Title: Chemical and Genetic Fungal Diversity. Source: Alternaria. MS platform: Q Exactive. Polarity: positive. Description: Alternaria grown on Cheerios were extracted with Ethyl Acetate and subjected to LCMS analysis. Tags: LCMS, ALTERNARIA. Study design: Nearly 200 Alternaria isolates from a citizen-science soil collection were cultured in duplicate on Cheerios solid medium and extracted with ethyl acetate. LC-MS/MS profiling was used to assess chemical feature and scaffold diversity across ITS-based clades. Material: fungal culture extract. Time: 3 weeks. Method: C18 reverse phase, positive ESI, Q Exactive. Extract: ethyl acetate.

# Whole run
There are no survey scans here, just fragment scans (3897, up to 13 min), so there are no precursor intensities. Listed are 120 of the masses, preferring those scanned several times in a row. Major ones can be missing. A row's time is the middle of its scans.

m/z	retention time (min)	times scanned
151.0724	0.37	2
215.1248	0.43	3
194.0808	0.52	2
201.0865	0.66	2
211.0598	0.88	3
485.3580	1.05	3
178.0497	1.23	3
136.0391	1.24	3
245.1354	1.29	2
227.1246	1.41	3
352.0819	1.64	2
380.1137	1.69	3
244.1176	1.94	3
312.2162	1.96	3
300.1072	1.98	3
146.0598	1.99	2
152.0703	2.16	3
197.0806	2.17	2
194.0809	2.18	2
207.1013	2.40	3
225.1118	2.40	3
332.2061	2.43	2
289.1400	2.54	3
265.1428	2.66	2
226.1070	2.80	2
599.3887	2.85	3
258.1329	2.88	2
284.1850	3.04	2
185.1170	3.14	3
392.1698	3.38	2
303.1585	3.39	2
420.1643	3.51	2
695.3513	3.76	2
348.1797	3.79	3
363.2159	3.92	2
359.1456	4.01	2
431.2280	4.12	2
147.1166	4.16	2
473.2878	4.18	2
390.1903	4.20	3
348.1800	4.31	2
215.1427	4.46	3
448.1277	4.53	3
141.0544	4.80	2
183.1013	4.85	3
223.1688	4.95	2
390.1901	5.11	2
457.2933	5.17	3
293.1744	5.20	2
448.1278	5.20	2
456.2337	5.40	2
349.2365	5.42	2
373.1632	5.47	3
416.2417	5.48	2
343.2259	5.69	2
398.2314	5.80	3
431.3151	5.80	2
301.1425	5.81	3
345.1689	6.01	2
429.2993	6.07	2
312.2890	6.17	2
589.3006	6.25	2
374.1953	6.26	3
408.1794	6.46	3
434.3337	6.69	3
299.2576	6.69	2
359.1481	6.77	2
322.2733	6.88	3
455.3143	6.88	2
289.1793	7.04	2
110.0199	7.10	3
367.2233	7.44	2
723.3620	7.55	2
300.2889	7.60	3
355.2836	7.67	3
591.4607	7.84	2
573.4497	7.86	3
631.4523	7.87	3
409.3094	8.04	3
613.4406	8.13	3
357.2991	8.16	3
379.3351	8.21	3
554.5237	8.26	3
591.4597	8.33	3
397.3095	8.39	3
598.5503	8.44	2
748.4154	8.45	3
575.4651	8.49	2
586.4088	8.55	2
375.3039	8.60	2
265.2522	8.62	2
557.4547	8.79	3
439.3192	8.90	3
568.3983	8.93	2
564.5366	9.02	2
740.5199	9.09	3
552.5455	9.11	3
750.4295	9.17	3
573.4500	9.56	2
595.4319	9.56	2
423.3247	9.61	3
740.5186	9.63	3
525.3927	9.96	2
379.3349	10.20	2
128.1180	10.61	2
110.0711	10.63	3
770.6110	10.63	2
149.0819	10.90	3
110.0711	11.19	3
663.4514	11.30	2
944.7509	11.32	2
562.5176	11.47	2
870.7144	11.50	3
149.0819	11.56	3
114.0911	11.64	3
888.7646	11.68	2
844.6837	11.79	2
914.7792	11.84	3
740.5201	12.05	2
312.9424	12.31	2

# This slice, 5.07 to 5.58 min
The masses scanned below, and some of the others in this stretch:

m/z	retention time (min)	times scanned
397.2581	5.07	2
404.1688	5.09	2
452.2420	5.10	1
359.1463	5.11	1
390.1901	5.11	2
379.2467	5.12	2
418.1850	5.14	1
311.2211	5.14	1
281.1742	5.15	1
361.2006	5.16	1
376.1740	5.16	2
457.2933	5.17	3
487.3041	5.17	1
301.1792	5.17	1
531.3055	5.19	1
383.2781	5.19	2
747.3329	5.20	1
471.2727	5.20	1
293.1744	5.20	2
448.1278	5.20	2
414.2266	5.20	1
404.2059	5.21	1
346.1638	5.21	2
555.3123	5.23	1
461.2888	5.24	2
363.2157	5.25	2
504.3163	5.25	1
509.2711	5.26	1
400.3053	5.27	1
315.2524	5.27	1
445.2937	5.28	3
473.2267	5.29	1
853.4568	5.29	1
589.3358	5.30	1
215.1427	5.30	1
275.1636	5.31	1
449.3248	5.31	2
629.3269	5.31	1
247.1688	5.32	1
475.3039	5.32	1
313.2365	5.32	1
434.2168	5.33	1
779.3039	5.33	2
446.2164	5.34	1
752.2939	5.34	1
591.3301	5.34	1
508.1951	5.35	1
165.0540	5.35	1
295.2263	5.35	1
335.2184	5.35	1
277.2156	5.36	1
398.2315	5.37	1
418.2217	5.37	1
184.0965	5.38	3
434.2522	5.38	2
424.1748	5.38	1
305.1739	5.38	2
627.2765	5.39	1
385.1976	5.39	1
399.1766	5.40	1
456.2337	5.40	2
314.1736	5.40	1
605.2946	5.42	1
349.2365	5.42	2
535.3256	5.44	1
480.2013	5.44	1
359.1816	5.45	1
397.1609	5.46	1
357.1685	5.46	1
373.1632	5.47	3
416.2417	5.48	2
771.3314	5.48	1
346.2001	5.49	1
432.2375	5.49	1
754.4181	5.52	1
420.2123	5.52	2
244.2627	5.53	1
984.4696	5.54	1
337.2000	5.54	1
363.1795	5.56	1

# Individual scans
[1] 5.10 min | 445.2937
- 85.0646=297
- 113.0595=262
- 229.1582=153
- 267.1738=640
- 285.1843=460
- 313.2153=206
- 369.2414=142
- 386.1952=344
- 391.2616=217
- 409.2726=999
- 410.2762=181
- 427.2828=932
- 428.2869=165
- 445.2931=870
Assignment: Ion formula C27H41O5+; adduct and structure open. Estimated probability 1.00.
Peaks:
- 85.0646 = C5H9O+
- 113.0595 = C6H9O2+
- 229.1582 = C16H21O+
- 267.1738 = C19H23O+
- 285.1843 = C19H25O2+
- 313.2153 = C21H29O2+
- 369.2414 = C24H33O3+ (loss of C3H8O2)
- 391.2616 = C27H35O2+ (loss of 3 H2O)
- 409.2726 = C27H37O3+ (loss of 2 H2O)
- 427.2828 = C27H39O4+ (loss of H2O)
- 445.2931 = C27H41O5+ (precursor)

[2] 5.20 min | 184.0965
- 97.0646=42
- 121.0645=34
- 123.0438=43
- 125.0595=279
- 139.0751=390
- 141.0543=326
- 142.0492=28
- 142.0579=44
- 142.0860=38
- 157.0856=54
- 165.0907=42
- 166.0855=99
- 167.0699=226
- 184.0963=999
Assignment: Ion formula C9H14NO3+; adduct and structure open. Estimated probability 1.00.
Peaks:
- 97.0646 = C6H9O+ (loss of C3H5NO2)
- 121.0645 = C8H9O+ (loss of CH5NO2)
- 123.0438 = C7H7O2+ (loss of C2H7NO)
- 125.0595 = C7H9O2+ (loss of C2H5NO)
- 139.0751 = C8H11O2+ (loss of CH3NO)
- 141.0543 = C7H9O3+ (loss of C2H5N)
- 142.0492 = C6H8NO3+ (loss of C3H6)
- 142.0860 = C7H12NO2+ (loss of C2H2O)
- 157.0856 = C8H13O3+ (loss of HCN)
- 166.0855 = C9H12NO2+ (loss of H2O)
- 167.0699 = C9H11O3+ (loss of NH3)
- 184.0963 = C9H14NO3+ (precursor)

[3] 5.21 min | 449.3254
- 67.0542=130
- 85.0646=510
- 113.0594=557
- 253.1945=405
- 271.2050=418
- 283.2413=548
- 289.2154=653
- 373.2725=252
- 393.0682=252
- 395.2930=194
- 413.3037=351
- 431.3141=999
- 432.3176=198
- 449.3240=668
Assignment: Ion formula C27H45O5+; adduct and structure open. Estimated probability 1.00. Likely class: Steroids and steroid derivatives.
Peaks:
- 67.0542 = C5H7+
- 85.0646 = C5H9O+
- 113.0594 = C6H9O2+
- 271.2050 = C19H27O+
- 283.2413 = C21H31+
- 289.2154 = C19H29O2+
- 373.2725 = C24H37O3+ (loss of C3H8O2)
- 395.2930 = C27H39O2+ (loss of 3 H2O)
- 413.3037 = C27H41O3+ (loss of 2 H2O)
- 431.3141 = C27H43O4+ (loss of H2O)
- 449.3240 = C27H45O5+ (precursor)

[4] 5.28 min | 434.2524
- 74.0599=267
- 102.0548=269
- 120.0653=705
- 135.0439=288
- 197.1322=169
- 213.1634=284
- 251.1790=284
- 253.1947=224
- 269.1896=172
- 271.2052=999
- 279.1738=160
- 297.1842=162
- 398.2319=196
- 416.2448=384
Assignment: Likely formula C24H35NO6 ([M+H]+, ion C24H36NO6+). Estimated probability 0.89.
Peaks:
- 74.0599 = C3H8NO+
- 102.0548 = C4H8NO2+
- 120.0653 = C4H10NO3+
- 135.0439 = C8H7O2+
- 197.1322 = C15H17+
- 213.1634 = C16H21+
- 251.1790 = C19H23+
- 253.1947 = C19H25+
- 269.1896 = C19H25O+
- 271.2052 = C19H27O+
- 297.1842 = C20H25O2+
- 398.2319 = C24H32NO4+ (loss of 2 H2O)

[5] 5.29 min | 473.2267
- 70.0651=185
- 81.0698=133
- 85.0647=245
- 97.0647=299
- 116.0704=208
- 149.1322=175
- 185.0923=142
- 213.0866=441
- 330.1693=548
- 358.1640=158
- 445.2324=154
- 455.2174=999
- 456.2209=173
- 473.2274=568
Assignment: Tentative composition C25H33N2O7+. Estimated probability 0.82.
Peaks:
- 70.0651 = C4H8N+
- 81.0698 = C6H9+
- 85.0647 = C5H9O+
- 97.0647 = C6H9O+
- 116.0704 = C5H10NO2+
- 149.1322 = C11H17+
- 185.0923 = C8H13N2O3+
- 213.0866 = C9H13N2O4+
- 330.1693 = C19H24NO4+
- 358.1640 = C20H24NO5+
- 445.2324 = C24H33N2O6+ (loss of CO)
- 455.2174 = C25H31N2O6+ (loss of H2O)
- 473.2274 = C25H33N2O7+ (precursor)

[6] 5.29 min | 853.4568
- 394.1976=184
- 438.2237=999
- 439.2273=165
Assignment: Tentative composition C48H66N2NaO10+. Another ion of the same compound would help confirm this. Estimated probability 0.62.
Peaks:
- 394.1976 = C22H29NNaO4+
- 438.2237 = C24H33NNaO5+

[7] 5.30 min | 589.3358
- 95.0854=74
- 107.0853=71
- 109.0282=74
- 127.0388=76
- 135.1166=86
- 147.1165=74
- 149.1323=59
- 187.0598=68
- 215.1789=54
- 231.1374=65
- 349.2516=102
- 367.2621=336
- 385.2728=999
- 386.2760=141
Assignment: Likely formula C33H48O9 ([M+H]+, ion C33H49O9+). Estimated probability 0.91.
Peaks:
- 95.0854 = C7H11+
- 107.0853 = C8H11+
- 109.0282 = C6H5O2+
- 127.0388 = C6H7O3+
- 135.1166 = C10H15+
- 149.1323 = C11H17+
- 187.0598 = C8H11O5+
- 215.1789 = C16H23+
- 231.1374 = C15H19O2+
- 349.2516 = C25H33O+
- 367.2621 = C25H35O2+
- 385.2728 = C25H37O3+

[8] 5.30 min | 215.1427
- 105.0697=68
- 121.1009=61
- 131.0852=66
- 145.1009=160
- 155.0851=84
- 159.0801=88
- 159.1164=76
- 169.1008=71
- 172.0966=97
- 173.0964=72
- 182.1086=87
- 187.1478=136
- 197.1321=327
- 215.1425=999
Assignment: Ion formula C15H19O+; adduct and structure open. Estimated probability 1.00. Likely class: Prenol lipids. May be an in-source fragment.
Peaks:
- 105.0697 = C8H9+
- 131.0852 = C10H11+ (loss of C5H8O)
- 145.1009 = C11H13+ (loss of C4H6O)
- 155.0851 = C12H11+ (loss of C3H8O)
- 159.0801 = C11H11O+ (loss of C4H8)
- 159.1164 = C12H15+ (loss of C3H4O)
- 169.1008 = C13H13+ (loss of C2H6O)
- 173.0964 = C12H13O+ (loss of C3H6)
- 182.1086 = C14H14+•
- 187.1478 = C14H19+ (loss of CO)
- 197.1321 = C15H17+ (loss of H2O)
- 215.1425 = C15H19O+ (precursor)

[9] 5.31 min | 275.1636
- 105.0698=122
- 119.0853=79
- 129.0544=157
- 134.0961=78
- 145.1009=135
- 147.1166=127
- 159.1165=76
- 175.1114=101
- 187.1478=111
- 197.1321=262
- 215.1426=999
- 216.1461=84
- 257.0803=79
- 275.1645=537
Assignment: Ion formula C17H23O3+; adduct and structure open. Estimated probability 1.00.
Peaks:
- 105.0698 = C8H9+
- 119.0853 = C9H11+
- 129.0544 = C6H9O3+
- 145.1009 = C11H13+
- 159.1165 = C12H15+
- 175.1114 = C12H15O+
- 187.1478 = C14H19+ (loss of C3H4O3)
- 197.1321 = C15H17+ (loss of C2H6O3)
- 215.1426 = C15H19O+ (loss of C2H4O2)
- 275.1645 = C17H23O3+ (precursor)

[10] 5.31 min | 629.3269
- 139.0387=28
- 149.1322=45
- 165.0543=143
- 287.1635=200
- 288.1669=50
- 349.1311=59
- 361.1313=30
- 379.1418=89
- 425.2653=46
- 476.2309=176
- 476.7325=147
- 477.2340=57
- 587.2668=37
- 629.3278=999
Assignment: By mass alone: 149.1322 C11H17+, 139.0387 C7H7O3+.

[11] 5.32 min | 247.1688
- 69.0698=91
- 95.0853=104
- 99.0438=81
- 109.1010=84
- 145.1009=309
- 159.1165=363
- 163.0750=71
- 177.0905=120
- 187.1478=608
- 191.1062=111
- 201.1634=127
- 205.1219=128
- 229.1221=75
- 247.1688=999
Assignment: Ion formula C16H23O2+; adduct and structure open. Estimated probability 1.00.
Peaks:
- 69.0698 = C5H9+
- 95.0853 = C7H11+
- 99.0438 = C5H7O2+
- 109.1010 = C8H13+
- 145.1009 = C11H13+
- 159.1165 = C12H15+ (loss of C4H8O2)
- 163.0750 = C10H11O2+ (loss of C6H12)
- 177.0905 = C11H13O2+ (loss of C5H10)
- 187.1478 = C14H19+ (loss of C2H4O2)
- 191.1062 = C12H15O2+ (loss of C4H8)
- 201.1634 = C15H21+ (loss of CH2O2)
- 205.1219 = C13H17O2+ (loss of C3H6)
- 247.1688 = C16H23O2+ (precursor)

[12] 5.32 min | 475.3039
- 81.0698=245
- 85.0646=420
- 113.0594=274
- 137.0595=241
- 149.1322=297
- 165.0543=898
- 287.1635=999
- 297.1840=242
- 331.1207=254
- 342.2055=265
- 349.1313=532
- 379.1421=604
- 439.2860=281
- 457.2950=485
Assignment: Ion formula C28H43O6+; adduct and structure open. A better scan would help confirm this. Estimated probability 0.96.
Peaks:
- 81.0698 = C6H9+
- 85.0646 = C5H9O+
- 113.0594 = C6H9O2+
- 137.0595 = C8H9O2+
- 149.1322 = C11H17+
- 165.0543 = C9H9O3+
- 287.1635 = C18H23O3+
- 297.1840 = C20H25O2+
- 457.2950 = C28H41O5+ (loss of H2O)

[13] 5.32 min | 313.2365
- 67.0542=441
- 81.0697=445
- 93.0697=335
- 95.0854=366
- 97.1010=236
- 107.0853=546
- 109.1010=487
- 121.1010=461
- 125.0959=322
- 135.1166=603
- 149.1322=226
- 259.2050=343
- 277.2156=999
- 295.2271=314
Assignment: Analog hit: FA 18:2;O3 | [M+H-H2O]+ | delta +2.0157 | +H2. Ion formula C18H33O4+. Reads as two more hydrogens (a reduced form). Treat the relationship as a lead only.
Peaks:
- 67.0542 = C5H7+
- 81.0697 = C6H9+
- 93.0697 = C7H9+
- 95.0854 = C7H11+
- 97.1010 = C7H13+
- 107.0853 = C8H11+
- 109.1010 = C8H13+
- 125.0959 = C8H13O+
- 135.1166 = C10H15+
- 149.1322 = C11H17+
- 259.2050 = C18H27O+ (loss of 3 H2O)
- 277.2156 = C18H29O2+ (loss of 2 H2O)
- 295.2271 = C18H31O3+ (loss of H2O)

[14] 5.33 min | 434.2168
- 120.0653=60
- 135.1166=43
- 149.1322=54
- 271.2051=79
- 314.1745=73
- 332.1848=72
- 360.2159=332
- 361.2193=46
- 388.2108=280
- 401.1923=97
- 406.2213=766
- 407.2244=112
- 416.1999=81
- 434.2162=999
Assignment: Likely formula C23H31NO7 ([M+H]+, ion C23H32NO7+). Estimated probability 0.76.
Peaks:
- 120.0653 = C4H10NO3+
- 135.1166 = C10H15+
- 149.1322 = C11H17+
- 271.2051 = C19H27O+
- 314.1745 = C19H24NO3+
- 332.1848 = C19H26NO4+
- 360.2159 = C21H30NO4+ (loss of C2H2O3)
- 388.2108 = C22H30NO5+ (loss of CH2O2)
- 406.2213 = C22H32NO6+ (loss of CO)
- 434.2162 = C23H32NO7+ (precursor)

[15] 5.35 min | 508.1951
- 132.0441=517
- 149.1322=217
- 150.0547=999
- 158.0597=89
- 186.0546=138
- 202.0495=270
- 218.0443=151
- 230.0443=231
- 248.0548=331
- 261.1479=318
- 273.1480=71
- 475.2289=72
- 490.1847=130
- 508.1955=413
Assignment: Tentative composition C28H30NO8+. Estimated probability 0.59.
Chance of each structure for C28H29NO8 [M+H]+:
- Hygrocin B, CCC1C=CC(O)C(C)OC(=O)C2(C)C=CC(O)=NC3=C2C(=O)c2c(cc(C)c(O)c2C(=O)CC1)C3=O, p=0.14
- not listed, p=0.86
Peaks:
- 132.0441 = C8H6NO+
- 149.1322 = C11H17+
- 150.0547 = C8H8NO2+
- 158.0597 = C10H8NO+
- 186.0546 = C11H8NO2+
- 202.0495 = C11H8NO3+
- 218.0443 = C11H8NO4+
- 230.0443 = C12H8NO4+
- 248.0548 = C12H10NO5+
- 261.1479 = C16H21O3+
- 273.1480 = C17H21O3+
- 490.1847 = C28H28NO7+ (loss of H2O)
- 508.1955 = C28H30NO8+ (precursor)

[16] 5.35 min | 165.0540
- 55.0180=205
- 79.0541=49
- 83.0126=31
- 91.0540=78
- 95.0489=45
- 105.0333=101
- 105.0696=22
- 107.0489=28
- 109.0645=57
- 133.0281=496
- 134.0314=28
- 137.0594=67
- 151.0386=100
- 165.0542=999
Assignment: Ion formula C9H9O3+; adduct and structure open. May be an in-source fragment. Estimated probability 1.00.
Peaks:
- 55.0180 = C3H3O+
- 79.0541 = C6H7+ (loss of C3H2O3)
- 83.0126 = C4H3O2+ (loss of C5H6O)
- 91.0540 = C7H7+ (loss of C2H2O3)
- 95.0489 = C6H7O+ (loss of C3H2O2)
- 105.0333 = C7H5O+ (loss of C2H4O2)
- 107.0489 = C7H7O+ (loss of C2H2O2)
- 109.0645 = C7H9O+ (loss of C2O2)
- 133.0281 = C8H5O2+ (loss of CH4O)
- 137.0594 = C8H9O2+ (loss of CO)
- 151.0386 = C8H7O3+ (loss of CH2)
- 165.0542 = C9H9O3+ (precursor)

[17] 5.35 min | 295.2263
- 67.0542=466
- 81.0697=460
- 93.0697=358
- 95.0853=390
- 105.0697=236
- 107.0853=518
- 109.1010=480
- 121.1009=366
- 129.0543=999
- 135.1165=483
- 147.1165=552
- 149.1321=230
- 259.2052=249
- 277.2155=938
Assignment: Ion formula C18H31O3+; adduct and structure open. Estimated probability 0.99.
Peaks:
- 67.0542 = C5H7+
- 81.0697 = C6H9+
- 93.0697 = C7H9+
- 95.0853 = C7H11+
- 105.0697 = C8H9+
- 107.0853 = C8H11+
- 109.1010 = C8H13+
- 129.0543 = C6H9O3+
- 135.1165 = C10H15+
- 149.1321 = C11H17+
- 259.2052 = C18H27O+ (loss of 2 H2O)
- 277.2155 = C18H29O2+ (loss of H2O)

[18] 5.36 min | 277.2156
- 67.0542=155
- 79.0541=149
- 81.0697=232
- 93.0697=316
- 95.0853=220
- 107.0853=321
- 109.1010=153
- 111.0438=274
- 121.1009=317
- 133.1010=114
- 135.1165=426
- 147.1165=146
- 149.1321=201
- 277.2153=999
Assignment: Ion formula C18H29O2+; adduct and structure open. Estimated probability 1.00.
Peaks:
- 67.0542 = C5H7+
- 79.0541 = C6H7+
- 81.0697 = C6H9+
- 93.0697 = C7H9+
- 95.0853 = C7H11+
- 107.0853 = C8H11+
- 109.1010 = C8H13+
- 111.0438 = C6H7O2+
- 135.1165 = C10H15+
- 149.1321 = C11H17+
- 277.2153 = C18H29O2+ (precursor)

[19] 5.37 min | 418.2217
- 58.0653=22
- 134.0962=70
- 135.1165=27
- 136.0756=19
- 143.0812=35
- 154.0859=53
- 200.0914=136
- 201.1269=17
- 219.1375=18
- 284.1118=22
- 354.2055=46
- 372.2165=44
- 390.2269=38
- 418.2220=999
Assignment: Ion formula C23H32NO6+; adduct and structure open. Estimated probability 0.99.
Peaks:
- 58.0653 = C3H8N+
- 134.0962 = C9H12N+
- 135.1165 = C10H15+
- 136.0756 = C8H10NO+
- 154.0859 = C8H12NO2+
- 200.0914 = C9H14NO4+
- 201.1269 = C14H17O+
- 219.1375 = C14H19O2+
- 284.1118 = C13H18NO6+
- 354.2055 = C22H28NO3+ (loss of CH2O2 + H2O)
- 372.2165 = C22H30NO4+ (loss of CH2O2)
- 390.2269 = C22H32NO5+ (loss of CO)
- 418.2220 = C23H32NO6+ (precursor)

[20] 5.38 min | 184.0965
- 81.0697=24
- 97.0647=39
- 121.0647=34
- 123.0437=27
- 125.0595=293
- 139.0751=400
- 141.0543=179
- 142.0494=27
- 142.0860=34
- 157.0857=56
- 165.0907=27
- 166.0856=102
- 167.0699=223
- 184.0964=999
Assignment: Likely formula C9H13NO3 ([M+H]+, ion C9H14NO3+). Estimated probability 0.91.
Chance of each structure for C9H13NO3 [M+H]+:
- 3-Aipta, CC(=O)C1=C(O)C(C(C)C)NC1=O, p=0.15
- not listed, p=0.85
Peaks:
- 81.0697 = C6H9+
- 97.0647 = C6H9O+ (loss of C3H5NO2)
- 121.0647 = C8H9O+ (loss of CH5NO2)
- 123.0437 = C7H7O2+ (loss of C2H7NO)
- 125.0595 = C7H9O2+ (loss of C2H5NO)
- 139.0751 = C8H11O2+ (loss of CH3NO)
- 141.0543 = C7H9O3+ (loss of C2H5N)
- 142.0494 = C6H8NO3+ (loss of C3H6)
- 142.0860 = C7H12NO2+ (loss of C2H2O)
- 157.0857 = C8H13O3+ (loss of HCN)
- 166.0856 = C9H12NO2+ (loss of H2O)
- 167.0699 = C9H11O3+ (loss of NH3)
- 184.0964 = C9H14NO3+ (precursor)

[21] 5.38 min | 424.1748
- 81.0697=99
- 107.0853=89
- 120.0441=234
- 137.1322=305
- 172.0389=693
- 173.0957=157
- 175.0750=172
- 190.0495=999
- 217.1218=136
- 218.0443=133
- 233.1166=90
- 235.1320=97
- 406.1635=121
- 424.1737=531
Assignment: Likely formula C24H25NO6 ([M+H]+, ion C24H26NO6+). Estimated probability 0.85.
Peaks:
- 81.0697 = C6H9+
- 107.0853 = C8H11+
- 120.0441 = C7H6NO+
- 137.1322 = C10H17+
- 172.0389 = C10H6NO2+
- 173.0957 = C12H13O+
- 175.0750 = C11H11O2+
- 190.0495 = C10H8NO3+
- 217.1218 = C14H17O2+
- 218.0443 = C11H8NO4+
- 233.1166 = C14H17O3+
- 235.1320 = C14H19O3+
- 406.1635 = C24H24NO5+ (loss of H2O)
- 424.1737 = C24H26NO6+ (precursor)

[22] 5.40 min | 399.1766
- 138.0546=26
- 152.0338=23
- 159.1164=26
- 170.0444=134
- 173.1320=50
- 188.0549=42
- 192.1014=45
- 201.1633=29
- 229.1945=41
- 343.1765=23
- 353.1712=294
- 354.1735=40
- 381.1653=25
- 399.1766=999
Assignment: Ion formula C21H28NaO6+; adduct and structure open. Another ion of the same compound would help confirm this. Estimated probability 0.95.
Peaks:
- 159.1164 = C12H15+
- 173.1320 = C13H17+
- 201.1633 = C15H21+
- 229.1945 = C17H25+
- 353.1712 = C20H26NaO4+ (loss of CH2O2)
- 381.1653 = C21H26NaO5+ (loss of H2O)
- 399.1766 = C21H28NaO6+ (precursor)

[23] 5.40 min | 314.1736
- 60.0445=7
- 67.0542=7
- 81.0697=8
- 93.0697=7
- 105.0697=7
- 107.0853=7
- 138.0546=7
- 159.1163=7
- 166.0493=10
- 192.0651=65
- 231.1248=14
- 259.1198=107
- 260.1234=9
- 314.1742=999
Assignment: Tentative composition C19H24NO3+. Estimated probability 0.51.
Peaks:
- 60.0445 = C2H6NO+
- 67.0542 = C5H7+
- 81.0697 = C6H9+
- 93.0697 = C7H9+
- 105.0697 = C8H9+
- 107.0853 = C8H11+
- 138.0546 = C7H8NO2+
- 159.1163 = C12H15+
- 166.0493 = C8H8NO3+
- 192.0651 = C10H10NO3+
- 231.1248 = C14H17NO2+•
- 259.1198 = C15H17NO3+•
- 314.1742 = C19H24NO3+ (precursor)

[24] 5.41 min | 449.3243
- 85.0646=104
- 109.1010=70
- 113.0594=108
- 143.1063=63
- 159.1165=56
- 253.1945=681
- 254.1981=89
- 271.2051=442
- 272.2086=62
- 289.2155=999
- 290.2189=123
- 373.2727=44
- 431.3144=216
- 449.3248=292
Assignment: Likely formula C27H44O5 ([M+H]+, ion C27H45O5+). Estimated probability 0.99. Likely class: Steroids and steroid derivatives.
Peaks:
- 85.0646 = C5H9O+
- 109.1010 = C8H13+
- 113.0594 = C6H9O2+
- 143.1063 = C8H15O2+
- 159.1165 = C12H15+
- 271.2051 = C19H27O+
- 289.2155 = C19H29O2+
- 373.2727 = C24H37O3+ (loss of C3H8O2)
- 431.3144 = C27H43O4+ (loss of H2O)
- 449.3248 = C27H45O5+ (precursor)

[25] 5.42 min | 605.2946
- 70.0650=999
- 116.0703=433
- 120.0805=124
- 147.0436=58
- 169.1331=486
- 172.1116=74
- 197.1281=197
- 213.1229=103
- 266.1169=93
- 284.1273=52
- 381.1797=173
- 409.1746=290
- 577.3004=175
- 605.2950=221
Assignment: Likely formula C33H40N4O7 ([M+H]+, ion C33H41N4O7+). Estimated probability 0.99. Likely class: Peptidomimetics.
Peaks:
- 70.0650 = C4H8N+
- 116.0703 = C5H10NO2+
- 120.0805 = C8H10N+
- 147.0436 = C9H7O2+
- 169.1331 = C9H17N2O+
- 172.1116 = C12H14N+
- 197.1281 = C10H17N2O2+
- 213.1229 = C10H17N2O3+
- 266.1169 = C17H16NO2+
- 284.1273 = C17H18NO3+
- 381.1797 = C22H25N2O4+
- 409.1746 = C23H25N2O5+
- 577.3004 = C32H41N4O6+ (loss of CO)
- 605.2950 = C33H41N4O7+ (precursor)

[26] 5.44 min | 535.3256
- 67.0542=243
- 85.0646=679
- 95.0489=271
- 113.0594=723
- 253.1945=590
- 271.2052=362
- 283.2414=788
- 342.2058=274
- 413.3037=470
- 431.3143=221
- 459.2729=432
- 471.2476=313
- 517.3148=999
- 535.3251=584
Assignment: Ion formula C30H47O8+; adduct and structure open. Estimated probability 0.99. Likely class: Steroids and steroid derivatives.
Peaks:
- 67.0542 = C5H7+
- 85.0646 = C5H9O+
- 95.0489 = C6H7O+
- 113.0594 = C6H9O2+
- 253.1945 = C19H25+
- 271.2052 = C19H27O+
- 283.2414 = C21H31+
- 413.3037 = C27H41O3+
- 431.3143 = C27H43O4+
- 459.2729 = C27H39O6+ (loss of C3H8O2)
- 517.3148 = C30H45O7+ (loss of H2O)
- 535.3251 = C30H47O8+ (precursor)

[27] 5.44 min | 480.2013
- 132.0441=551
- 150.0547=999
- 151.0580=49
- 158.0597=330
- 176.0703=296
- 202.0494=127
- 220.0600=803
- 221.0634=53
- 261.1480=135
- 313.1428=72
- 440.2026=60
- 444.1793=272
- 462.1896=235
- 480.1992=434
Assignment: Tentative composition C27H30NO7+. Estimated probability 0.57.
Peaks:
- 132.0441 = C8H6NO+
- 150.0547 = C8H8NO2+
- 158.0597 = C10H8NO+
- 176.0703 = C10H10NO2+
- 202.0494 = C11H8NO3+
- 220.0600 = C11H10NO4+
- 261.1480 = C16H21O3+
- 313.1428 = C19H21O4+
- 444.1793 = C27H26NO5+ (loss of 2 H2O)
- 462.1896 = C27H28NO6+ (loss of H2O)
- 480.1992 = C27H30NO7+ (precursor)

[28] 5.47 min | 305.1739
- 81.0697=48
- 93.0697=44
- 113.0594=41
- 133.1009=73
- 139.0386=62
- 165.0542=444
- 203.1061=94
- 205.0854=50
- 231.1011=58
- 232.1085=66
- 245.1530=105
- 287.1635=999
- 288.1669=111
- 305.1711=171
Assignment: Likely formula C18H24O4 ([M+H]+, ion C18H25O4+). Estimated probability 0.95.
Chance of each structure for C18H24O4 [M+H]+:
- solanapyrone E, COc1cc(C2C(C)C=CC3CCCCC32)oc(=O)c1CO, p=0.06
- prosolanapyrone II, CC=CC=CCCCCC=Cc1cc(OC)c(CO)c(=O)o1, p=0.06
- not listed, p=0.88
Peaks:
- 81.0697 = C6H9+
- 93.0697 = C7H9+
- 113.0594 = C6H9O2+
- 139.0386 = C7H7O3+
- 165.0542 = C9H9O3+
- 203.1061 = C13H15O2+
- 205.0854 = C12H13O3+
- 231.1011 = C14H15O3+ (loss of C4H10O)
- 245.1530 = C16H21O2+ (loss of C2H4O2)
- 287.1635 = C18H23O3+ (loss of H2O)
- 305.1711 = C18H25O4+ (precursor)

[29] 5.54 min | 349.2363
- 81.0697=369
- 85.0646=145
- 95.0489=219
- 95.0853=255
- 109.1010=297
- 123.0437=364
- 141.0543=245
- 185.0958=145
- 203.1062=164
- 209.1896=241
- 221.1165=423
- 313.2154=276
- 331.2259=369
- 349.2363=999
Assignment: Likely formula C21H32O4 ([M+H]+, ion C21H33O4+). Estimated probability 0.81. Likely class: Prenol lipids.
Peaks:
- 81.0697 = C6H9+
- 85.0646 = C5H9O+
- 95.0489 = C6H7O+
- 95.0853 = C7H11+
- 109.1010 = C8H13+
- 123.0437 = C7H7O2+
- 141.0543 = C7H9O3+
- 185.0958 = C13H13O+
- 203.1062 = C13H15O2+
- 209.1896 = C14H25O+
- 221.1165 = C13H17O3+
- 313.2154 = C21H29O2+ (loss of 2 H2O)
- 331.2259 = C21H31O3+ (loss of H2O)
- 349.2363 = C21H33O4+ (precursor)

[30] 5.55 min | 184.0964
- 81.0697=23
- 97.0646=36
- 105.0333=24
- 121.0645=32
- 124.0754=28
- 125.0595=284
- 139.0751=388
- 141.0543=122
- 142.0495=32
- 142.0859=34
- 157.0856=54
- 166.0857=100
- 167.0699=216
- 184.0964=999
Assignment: Likely formula C9H13NO3 ([M+H]+, ion C9H14NO3+). Estimated probability 0.91.
Chance of each structure for C9H13NO3 [M+H]+:
- 3-Aipta, CC(=O)C1=C(O)C(C(C)C)NC1=O, p=0.15
- not listed, p=0.85
Peaks:
- 81.0697 = C6H9+
- 97.0646 = C6H9O+ (loss of C3H5NO2)
- 105.0333 = C7H5O+
- 121.0645 = C8H9O+ (loss of CH5NO2)
- 124.0754 = C7H10NO+ (loss of C2H4O2)
- 125.0595 = C7H9O2+ (loss of C2H5NO)
- 139.0751 = C8H11O2+ (loss of CH3NO)
- 141.0543 = C7H9O3+ (loss of C2H5N)
- 142.0495 = C6H8NO3+ (loss of C3H6)
- 142.0859 = C7H12NO2+ (loss of C2H2O)
- 157.0856 = C8H13O3+ (loss of HCN)
- 166.0857 = C9H12NO2+ (loss of H2O)
- 167.0699 = C9H11O3+ (loss of NH3)
- 184.0964 = C9H14NO3+ (precursor)

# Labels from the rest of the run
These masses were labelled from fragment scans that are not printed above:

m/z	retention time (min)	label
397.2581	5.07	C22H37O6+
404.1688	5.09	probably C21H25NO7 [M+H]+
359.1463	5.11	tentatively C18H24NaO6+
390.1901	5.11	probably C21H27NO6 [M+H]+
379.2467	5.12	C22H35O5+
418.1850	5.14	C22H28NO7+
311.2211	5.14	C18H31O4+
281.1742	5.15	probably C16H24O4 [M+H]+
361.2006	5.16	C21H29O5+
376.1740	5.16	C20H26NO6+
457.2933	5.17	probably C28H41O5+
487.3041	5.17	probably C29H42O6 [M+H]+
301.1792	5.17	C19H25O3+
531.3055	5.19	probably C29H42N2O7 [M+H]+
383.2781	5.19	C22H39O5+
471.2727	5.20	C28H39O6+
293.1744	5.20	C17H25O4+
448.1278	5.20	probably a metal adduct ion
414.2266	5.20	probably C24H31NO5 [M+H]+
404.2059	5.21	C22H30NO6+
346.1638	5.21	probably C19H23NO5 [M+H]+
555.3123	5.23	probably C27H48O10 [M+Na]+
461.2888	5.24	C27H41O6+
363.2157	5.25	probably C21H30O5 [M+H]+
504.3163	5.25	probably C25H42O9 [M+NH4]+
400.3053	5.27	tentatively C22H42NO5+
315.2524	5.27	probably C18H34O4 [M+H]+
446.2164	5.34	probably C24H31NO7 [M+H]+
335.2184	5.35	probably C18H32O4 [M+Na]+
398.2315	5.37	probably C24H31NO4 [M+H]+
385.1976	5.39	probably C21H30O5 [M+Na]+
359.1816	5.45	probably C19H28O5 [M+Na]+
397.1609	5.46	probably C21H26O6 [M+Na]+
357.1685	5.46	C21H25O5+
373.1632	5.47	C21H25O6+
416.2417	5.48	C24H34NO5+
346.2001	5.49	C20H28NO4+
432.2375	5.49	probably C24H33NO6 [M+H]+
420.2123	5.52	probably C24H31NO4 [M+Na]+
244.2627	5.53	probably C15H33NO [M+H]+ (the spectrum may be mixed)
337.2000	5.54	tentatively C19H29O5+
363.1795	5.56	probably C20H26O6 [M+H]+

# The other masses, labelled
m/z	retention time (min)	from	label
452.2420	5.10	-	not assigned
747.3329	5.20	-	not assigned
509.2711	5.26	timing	probably [M+Na]+ of the molecule that gives 504.3163 (C25H42O9)
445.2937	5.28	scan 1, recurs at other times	C27H41O5+ (perhaps background, or a peak's tail)
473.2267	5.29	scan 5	tentatively C25H33N2O7+
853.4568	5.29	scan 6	tentatively C48H66N2NaO10+
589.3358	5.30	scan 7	probably C33H48O9 [M+H]+
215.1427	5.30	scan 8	C15H19O+
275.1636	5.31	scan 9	C17H23O3+
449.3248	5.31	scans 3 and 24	probably C27H44O5 [M+H]+
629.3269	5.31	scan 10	not assigned
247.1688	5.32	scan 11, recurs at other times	C16H23O2+ (perhaps background, or a peak's tail)
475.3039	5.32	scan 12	probably C28H43O6+
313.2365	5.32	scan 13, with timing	probably [M+H]+ of the molecule that gives 335.2184 (C18H32O4)
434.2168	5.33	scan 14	probably C23H31NO7 [M+H]+
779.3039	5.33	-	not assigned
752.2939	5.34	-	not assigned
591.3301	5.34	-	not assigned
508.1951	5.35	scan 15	tentatively C28H30NO8+
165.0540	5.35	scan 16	C9H9O3+
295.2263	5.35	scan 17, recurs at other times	C18H31O3+ (perhaps background, or a peak's tail)
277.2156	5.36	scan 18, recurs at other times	C18H29O2+ (perhaps background, or a peak's tail)
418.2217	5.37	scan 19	C23H32NO6+
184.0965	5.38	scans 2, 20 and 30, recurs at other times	probably C9H13NO3 [M+H]+ (perhaps background, or a peak's tail)
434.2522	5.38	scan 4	probably C24H35NO6 [M+H]+
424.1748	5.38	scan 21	probably C24H25NO6 [M+H]+
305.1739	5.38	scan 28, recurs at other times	probably C18H24O4 [M+H]+ (perhaps background, or a peak's tail)
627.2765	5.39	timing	probably [M+Na]+ of the molecule that gives 605.2946 (C33H40N4O7)
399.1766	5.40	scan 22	probably C21H28NaO6+
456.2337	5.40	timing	probably [M+Na]+ of the molecule that gives 434.2522 (C24H35NO6)
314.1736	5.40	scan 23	tentatively C19H24NO3+
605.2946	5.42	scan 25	probably C33H40N4O7 [M+H]+
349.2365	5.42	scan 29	probably C21H32O4 [M+H]+
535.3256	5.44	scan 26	C30H47O8+
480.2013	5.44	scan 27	tentatively C27H30NO7+
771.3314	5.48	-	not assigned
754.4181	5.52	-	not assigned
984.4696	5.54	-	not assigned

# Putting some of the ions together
- At 5.25 min, 2 masses probably come from one molecule, C25H42O9: 504.3163 [M+NH4]+ and 509.2711 [M+Na]+.
- At 5.35 min, 2 masses probably come from one molecule, C18H32O4: 335.2184 [M+Na]+ and 313.2365 [M+H]+.
- At 5.38 min, 2 masses probably come from one molecule, C24H35NO6: 434.2522 [M+H]+ and 456.2337 [M+Na]+.
- At 5.42 min, 2 masses probably come from one molecule, C33H40N4O7: 605.2946 [M+H]+ and 627.2765 [M+Na]+.